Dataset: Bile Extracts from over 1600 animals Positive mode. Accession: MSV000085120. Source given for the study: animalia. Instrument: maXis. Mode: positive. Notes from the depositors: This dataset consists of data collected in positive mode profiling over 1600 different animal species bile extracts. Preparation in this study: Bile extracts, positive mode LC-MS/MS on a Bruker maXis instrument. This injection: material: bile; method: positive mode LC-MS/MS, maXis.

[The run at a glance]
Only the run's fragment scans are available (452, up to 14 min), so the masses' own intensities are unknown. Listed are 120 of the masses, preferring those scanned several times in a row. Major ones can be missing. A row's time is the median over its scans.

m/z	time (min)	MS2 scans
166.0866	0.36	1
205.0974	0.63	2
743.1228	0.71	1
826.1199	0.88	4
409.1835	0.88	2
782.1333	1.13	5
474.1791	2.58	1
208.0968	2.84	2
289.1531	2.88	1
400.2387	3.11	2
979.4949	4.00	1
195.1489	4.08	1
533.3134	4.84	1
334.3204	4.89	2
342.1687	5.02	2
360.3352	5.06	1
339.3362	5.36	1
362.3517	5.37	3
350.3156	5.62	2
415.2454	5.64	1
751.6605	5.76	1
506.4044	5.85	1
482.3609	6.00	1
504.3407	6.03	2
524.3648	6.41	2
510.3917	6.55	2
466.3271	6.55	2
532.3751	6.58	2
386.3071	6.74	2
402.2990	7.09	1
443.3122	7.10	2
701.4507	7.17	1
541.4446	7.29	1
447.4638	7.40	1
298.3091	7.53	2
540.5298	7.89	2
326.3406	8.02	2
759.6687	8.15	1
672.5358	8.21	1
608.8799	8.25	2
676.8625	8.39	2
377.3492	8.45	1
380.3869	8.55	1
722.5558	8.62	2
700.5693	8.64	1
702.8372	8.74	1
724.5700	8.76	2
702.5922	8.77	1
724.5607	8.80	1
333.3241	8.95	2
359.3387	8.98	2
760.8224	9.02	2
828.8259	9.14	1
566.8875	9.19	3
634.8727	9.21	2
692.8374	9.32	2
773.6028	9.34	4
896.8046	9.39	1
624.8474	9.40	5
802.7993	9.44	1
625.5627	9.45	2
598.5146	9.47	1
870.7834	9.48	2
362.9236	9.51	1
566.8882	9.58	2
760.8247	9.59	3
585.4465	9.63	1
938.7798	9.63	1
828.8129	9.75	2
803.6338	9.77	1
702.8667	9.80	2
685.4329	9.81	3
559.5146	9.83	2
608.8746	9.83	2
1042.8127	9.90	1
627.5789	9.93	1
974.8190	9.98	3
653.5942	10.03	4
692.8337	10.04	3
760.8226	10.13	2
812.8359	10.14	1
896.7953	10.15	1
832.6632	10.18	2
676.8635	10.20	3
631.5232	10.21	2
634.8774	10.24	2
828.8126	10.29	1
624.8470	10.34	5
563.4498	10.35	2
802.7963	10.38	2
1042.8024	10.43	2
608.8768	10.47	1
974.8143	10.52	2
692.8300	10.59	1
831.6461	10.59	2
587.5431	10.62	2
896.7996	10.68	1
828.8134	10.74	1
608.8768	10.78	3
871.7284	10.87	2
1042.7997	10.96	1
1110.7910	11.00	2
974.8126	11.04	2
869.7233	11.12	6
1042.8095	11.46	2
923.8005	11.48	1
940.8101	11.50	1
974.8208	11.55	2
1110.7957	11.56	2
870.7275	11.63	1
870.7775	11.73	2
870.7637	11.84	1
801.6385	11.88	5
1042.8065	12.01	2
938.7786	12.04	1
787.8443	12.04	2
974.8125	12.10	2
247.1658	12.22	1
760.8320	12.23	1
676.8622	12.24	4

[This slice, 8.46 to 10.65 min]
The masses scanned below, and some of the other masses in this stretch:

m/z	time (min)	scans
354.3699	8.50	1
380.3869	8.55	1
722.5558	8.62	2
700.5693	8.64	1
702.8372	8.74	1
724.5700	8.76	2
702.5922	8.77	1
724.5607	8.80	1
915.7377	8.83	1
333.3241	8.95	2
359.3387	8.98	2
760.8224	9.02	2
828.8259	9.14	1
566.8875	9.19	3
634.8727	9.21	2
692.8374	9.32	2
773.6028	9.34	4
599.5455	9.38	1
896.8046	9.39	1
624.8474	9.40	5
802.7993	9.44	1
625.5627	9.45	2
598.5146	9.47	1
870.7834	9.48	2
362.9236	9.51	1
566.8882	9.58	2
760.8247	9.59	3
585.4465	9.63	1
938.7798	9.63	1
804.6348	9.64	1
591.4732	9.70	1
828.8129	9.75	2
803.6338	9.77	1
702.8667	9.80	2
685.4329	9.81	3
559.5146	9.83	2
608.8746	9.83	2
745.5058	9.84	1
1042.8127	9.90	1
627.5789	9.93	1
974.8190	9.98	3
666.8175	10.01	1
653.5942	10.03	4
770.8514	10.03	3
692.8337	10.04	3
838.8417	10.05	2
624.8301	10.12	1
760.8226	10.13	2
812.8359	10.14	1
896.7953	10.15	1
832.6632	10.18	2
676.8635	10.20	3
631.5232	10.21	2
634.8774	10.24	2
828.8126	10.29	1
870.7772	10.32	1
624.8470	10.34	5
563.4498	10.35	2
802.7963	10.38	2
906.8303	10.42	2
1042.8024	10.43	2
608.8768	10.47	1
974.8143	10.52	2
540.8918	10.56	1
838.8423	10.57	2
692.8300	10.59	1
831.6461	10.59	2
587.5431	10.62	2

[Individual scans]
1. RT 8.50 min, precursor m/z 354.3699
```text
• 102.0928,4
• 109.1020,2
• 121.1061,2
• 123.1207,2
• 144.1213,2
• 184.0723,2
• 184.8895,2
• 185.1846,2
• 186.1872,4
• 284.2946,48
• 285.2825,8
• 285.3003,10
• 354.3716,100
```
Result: Ion C23H48NO+, likely [M+H]+ of C23H47NO; structure open.
Chance of each structure for C23H47NO [M+H]+:
10% amylamine-C18:0, CCCCCCCCCCCCCCCCCC(=O)NCCCCC
6% N-(3-methylbutyl)octadecanamide, CCCCCCCCCCCCCCCCCC(=O)NCCC(C)C
84% not listed
Peaks:
102.0928 C5H12NO+
109.1020 C8H13+
186.1872 C11H24NO+ loss of C12H24
284.2946 C18H38NO+ loss of C5H10
354.3716 precursor

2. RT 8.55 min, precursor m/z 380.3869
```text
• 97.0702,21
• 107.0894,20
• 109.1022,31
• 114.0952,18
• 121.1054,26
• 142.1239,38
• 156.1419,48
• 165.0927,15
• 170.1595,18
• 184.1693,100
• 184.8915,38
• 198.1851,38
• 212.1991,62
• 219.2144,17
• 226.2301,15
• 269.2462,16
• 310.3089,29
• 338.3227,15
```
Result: Ion C25H50NO+, likely [M+H]+ of C25H49NO; structure open.

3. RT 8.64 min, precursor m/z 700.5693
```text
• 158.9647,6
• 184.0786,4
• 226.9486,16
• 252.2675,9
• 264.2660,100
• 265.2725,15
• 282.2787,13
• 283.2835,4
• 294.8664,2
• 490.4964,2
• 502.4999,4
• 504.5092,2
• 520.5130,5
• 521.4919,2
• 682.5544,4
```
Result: hexosylceramide; HexCer 18:1;O2/16:0; C40H77NO8; [M+H]+.
Peaks:
252.2675 C17H34N+
282.2787 C18H36NO+
502.4999 C34H64NO+ loss of C6H14O7
520.5130 C34H66NO2+ loss of C6H12O6

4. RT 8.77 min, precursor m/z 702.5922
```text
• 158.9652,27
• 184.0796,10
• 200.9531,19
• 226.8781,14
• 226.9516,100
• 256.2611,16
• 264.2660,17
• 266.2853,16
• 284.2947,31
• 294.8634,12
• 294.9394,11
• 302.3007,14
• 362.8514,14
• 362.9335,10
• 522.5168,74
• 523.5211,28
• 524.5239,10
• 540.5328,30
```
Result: Ion formula C40H80NO8+; adduct and structure open. This scan alone may not settle the call. Some main peaks are unassigned, so the spectrum may be mixed.

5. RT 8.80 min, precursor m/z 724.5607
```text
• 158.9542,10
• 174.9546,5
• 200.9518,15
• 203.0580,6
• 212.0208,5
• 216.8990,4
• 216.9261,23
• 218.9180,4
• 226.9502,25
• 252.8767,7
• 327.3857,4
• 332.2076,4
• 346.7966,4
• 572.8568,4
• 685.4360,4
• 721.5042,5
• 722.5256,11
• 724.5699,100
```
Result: Ion formula probably C42H76NO8+. The selected precursor is its M+2 isotope peak.

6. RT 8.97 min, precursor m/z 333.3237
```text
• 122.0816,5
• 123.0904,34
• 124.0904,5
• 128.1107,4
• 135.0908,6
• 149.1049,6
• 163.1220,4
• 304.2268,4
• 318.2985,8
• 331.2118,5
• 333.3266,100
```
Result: Ion formula probably C22H41N2+.

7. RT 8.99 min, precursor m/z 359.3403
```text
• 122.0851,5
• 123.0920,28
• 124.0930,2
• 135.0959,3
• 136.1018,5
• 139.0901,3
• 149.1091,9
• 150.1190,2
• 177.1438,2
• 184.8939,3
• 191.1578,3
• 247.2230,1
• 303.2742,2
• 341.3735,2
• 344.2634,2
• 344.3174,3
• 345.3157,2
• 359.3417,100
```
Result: Formula candidates: C24H43N2+ 0.20. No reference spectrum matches.

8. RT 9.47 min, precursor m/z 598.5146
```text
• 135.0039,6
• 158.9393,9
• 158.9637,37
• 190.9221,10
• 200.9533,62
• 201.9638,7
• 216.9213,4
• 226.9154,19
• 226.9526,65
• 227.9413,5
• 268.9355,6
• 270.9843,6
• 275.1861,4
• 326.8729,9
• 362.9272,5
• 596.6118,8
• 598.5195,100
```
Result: Likely inorganic or metal-containing ion.

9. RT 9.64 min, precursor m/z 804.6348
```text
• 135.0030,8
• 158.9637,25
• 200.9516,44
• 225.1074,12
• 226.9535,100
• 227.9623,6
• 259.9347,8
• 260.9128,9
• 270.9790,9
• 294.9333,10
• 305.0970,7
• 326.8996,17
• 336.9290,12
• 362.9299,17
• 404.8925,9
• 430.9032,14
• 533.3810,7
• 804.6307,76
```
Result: Ion formula C46H87NNaO8+; adduct and structure open. This ion alone may not settle the call. Some main peaks are unassigned, so the spectrum may be mixed.

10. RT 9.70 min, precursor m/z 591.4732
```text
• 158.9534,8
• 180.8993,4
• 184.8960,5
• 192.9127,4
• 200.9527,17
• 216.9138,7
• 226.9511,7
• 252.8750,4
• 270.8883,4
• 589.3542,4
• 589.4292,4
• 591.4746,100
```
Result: Ion formula probably C35H66NaO5+. The selected precursor is its M+2 isotope peak.

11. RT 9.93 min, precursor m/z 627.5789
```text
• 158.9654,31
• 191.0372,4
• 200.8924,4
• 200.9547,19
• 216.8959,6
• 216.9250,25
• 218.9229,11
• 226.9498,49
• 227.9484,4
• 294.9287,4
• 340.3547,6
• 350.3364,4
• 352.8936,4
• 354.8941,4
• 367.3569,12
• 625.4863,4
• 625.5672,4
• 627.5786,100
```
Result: Likely inorganic or metal-containing ion.

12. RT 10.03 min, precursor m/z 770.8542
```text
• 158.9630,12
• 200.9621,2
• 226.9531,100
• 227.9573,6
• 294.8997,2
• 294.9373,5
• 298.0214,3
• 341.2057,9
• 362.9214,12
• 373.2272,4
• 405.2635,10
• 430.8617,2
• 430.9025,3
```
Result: Likely salt cluster ion.

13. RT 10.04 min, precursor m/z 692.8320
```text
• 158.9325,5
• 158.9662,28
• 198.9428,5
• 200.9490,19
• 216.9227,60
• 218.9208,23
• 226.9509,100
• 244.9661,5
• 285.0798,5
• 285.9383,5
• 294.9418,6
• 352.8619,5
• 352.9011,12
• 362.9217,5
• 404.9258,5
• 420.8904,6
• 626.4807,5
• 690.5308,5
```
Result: Likely inorganic or metal-containing ion.

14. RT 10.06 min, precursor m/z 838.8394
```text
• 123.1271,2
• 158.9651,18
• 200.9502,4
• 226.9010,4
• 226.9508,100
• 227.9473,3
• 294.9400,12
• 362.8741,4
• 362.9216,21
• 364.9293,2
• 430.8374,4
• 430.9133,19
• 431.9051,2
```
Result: Likely salt cluster ion.

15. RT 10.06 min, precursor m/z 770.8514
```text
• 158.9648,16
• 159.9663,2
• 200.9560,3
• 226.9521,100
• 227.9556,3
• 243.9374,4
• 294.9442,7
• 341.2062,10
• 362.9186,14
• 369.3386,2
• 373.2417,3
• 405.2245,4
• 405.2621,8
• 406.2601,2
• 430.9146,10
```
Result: Likely salt cluster ion. This scan alone may not settle the call.

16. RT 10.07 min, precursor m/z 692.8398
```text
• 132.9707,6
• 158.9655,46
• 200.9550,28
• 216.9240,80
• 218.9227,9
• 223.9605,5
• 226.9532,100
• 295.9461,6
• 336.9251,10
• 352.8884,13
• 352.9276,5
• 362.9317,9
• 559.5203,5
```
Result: Likely inorganic or metal-containing ion.

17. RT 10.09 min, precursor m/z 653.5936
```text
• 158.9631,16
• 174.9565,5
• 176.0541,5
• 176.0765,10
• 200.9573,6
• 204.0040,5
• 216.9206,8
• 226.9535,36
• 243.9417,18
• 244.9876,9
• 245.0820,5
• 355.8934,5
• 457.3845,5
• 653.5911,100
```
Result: Likely inorganic or metal-containing ion.

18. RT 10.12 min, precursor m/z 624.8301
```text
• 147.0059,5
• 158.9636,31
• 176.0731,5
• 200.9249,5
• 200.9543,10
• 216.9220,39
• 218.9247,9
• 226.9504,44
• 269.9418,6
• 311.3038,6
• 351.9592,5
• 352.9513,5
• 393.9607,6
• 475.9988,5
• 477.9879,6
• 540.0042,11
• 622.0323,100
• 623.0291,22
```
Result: Likely inorganic or metal-containing ion. This scan alone may not settle the call.

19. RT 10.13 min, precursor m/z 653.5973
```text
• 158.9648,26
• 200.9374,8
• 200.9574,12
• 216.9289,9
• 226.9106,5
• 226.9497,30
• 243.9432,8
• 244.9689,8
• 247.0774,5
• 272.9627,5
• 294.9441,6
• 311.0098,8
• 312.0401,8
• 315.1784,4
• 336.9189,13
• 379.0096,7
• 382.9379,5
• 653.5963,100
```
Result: Likely inorganic or metal-containing ion. This scan alone may not settle the call.

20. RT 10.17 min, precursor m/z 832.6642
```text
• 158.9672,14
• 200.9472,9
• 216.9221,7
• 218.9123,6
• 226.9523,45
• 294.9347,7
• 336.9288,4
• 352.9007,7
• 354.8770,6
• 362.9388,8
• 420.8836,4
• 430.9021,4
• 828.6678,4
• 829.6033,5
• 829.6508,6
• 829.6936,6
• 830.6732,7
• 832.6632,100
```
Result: Ion formula C48H91NNaO8+; adduct and structure open. This ion alone may not settle the call.

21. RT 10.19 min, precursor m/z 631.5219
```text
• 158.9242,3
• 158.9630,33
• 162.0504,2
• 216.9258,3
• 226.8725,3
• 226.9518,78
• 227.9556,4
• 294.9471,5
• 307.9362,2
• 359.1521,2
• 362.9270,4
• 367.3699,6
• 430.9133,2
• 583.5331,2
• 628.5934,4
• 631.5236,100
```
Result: Likely inorganic or metal-containing ion. This scan alone may not settle the call.

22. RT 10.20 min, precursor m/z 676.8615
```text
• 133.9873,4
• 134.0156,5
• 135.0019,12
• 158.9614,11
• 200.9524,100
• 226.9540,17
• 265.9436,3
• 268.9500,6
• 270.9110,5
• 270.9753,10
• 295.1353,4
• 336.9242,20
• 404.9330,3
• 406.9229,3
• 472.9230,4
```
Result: Likely inorganic or metal-containing ion.

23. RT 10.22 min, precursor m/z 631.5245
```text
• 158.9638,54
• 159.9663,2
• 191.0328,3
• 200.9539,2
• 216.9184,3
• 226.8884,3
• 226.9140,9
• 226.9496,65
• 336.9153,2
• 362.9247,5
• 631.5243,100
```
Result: Likely inorganic or metal-containing ion. This scan alone may not settle the call.

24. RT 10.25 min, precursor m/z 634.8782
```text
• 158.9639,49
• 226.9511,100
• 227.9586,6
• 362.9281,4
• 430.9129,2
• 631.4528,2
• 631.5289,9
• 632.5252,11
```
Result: Likely salt cluster ion.

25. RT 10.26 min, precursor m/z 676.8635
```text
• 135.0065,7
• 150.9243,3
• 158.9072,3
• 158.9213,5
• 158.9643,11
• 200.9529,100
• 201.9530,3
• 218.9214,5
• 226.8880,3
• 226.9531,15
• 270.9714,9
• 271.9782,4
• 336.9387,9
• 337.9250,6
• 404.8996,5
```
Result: Likely inorganic or metal-containing ion.

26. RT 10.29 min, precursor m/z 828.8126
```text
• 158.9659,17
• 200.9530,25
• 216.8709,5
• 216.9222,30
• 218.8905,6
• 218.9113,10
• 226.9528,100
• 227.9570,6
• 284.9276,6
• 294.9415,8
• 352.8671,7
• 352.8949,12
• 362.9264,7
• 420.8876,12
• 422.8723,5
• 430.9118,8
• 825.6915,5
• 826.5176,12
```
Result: Reads as salt cluster ion (C11H11O22ClNa13+).

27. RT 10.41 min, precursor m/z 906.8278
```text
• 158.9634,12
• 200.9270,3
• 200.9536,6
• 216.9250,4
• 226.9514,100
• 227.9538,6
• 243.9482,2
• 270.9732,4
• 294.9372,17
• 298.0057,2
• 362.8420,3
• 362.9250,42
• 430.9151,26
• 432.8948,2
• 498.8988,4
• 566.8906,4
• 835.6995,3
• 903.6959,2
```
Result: Likely salt cluster ion.

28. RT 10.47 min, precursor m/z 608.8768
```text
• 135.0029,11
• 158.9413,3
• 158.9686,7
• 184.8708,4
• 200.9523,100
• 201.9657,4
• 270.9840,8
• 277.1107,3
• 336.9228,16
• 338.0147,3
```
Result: Likely inorganic or metal-containing ion.

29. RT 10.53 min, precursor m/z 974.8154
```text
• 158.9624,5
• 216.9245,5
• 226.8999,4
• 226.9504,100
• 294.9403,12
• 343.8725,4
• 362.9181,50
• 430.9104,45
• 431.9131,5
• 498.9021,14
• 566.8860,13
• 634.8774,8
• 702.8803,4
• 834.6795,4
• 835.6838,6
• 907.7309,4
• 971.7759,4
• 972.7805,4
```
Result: Likely salt cluster ion.

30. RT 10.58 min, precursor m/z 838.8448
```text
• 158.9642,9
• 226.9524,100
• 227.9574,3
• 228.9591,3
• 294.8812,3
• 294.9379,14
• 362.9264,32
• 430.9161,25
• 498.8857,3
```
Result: Reads as salt cluster ion (C12H8O20F6Na11+).

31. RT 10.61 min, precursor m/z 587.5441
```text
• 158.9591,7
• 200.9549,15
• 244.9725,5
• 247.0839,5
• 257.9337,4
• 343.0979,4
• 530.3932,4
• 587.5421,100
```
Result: Likely inorganic or metal-containing ion. This scan alone may not settle the call.

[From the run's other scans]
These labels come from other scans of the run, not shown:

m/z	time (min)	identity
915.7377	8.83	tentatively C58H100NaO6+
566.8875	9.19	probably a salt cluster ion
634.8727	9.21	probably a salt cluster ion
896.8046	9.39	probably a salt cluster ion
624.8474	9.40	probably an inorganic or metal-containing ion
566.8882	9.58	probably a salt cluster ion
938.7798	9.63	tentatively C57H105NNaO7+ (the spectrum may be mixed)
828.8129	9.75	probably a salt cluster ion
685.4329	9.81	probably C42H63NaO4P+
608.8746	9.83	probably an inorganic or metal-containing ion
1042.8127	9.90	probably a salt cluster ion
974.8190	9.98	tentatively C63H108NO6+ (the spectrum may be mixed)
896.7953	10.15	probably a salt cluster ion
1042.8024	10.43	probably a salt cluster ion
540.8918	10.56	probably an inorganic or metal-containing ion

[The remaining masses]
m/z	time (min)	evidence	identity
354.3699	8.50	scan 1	probably C23H47NO [M+H]+
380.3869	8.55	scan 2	probably C25H49NO [M+H]+
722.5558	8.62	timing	probably [M+Na]+ of the molecule that gives 700.5693 (HexCer 18:1;O2/16:0)
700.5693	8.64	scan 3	HexCer 18:1;O2/16:0, C40H77NO8 [M+H]+
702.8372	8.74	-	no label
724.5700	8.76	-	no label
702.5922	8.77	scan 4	probably C40H80NO8+ (the spectrum may be mixed)
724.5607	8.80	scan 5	perhaps an isotope peak of C42H76NO8+
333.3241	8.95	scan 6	tentatively C22H41N2+
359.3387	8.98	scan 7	no label
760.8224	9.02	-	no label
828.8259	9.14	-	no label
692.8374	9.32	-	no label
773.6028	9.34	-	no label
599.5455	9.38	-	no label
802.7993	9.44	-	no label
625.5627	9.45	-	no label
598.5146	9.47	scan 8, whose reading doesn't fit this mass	no label
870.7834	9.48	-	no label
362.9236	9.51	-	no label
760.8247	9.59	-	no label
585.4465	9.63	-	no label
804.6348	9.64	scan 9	probably C46H87NNaO8+ (the spectrum may be mixed)
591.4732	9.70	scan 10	perhaps an isotope peak of C35H66NaO5+
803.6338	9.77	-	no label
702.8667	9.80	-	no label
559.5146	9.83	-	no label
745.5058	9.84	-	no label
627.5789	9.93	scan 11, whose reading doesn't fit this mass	no label
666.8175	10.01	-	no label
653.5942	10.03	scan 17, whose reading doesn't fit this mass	no label
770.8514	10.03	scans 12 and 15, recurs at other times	probably a salt cluster ion (perhaps background, or a peak's tail)
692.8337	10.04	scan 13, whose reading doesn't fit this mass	no label
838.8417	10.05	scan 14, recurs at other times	probably a salt cluster ion (perhaps background, or a peak's tail)
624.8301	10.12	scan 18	probably an inorganic or metal-containing ion
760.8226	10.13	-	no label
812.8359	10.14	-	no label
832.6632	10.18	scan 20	probably C48H91NNaO8+
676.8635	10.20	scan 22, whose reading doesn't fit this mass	no label
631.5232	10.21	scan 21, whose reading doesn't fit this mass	no label
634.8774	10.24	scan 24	probably a salt cluster ion
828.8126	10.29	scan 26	probably a salt cluster ion
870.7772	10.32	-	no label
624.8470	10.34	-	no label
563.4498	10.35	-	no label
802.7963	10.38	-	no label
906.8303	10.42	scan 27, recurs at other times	probably a salt cluster ion (perhaps background, or a peak's tail)
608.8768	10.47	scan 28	probably an inorganic or metal-containing ion
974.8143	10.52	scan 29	probably a salt cluster ion
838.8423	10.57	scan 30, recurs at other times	probably a salt cluster ion (perhaps background, or a peak's tail)
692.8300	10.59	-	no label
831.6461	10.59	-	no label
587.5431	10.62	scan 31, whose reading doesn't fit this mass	no label

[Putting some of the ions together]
- At 8.64 min, 2 masses probably come from one molecule, HexCer 18:1;O2/16:0 (C40H77NO8): 700.5693 [M+H]+ and 722.5558 [M+Na]+.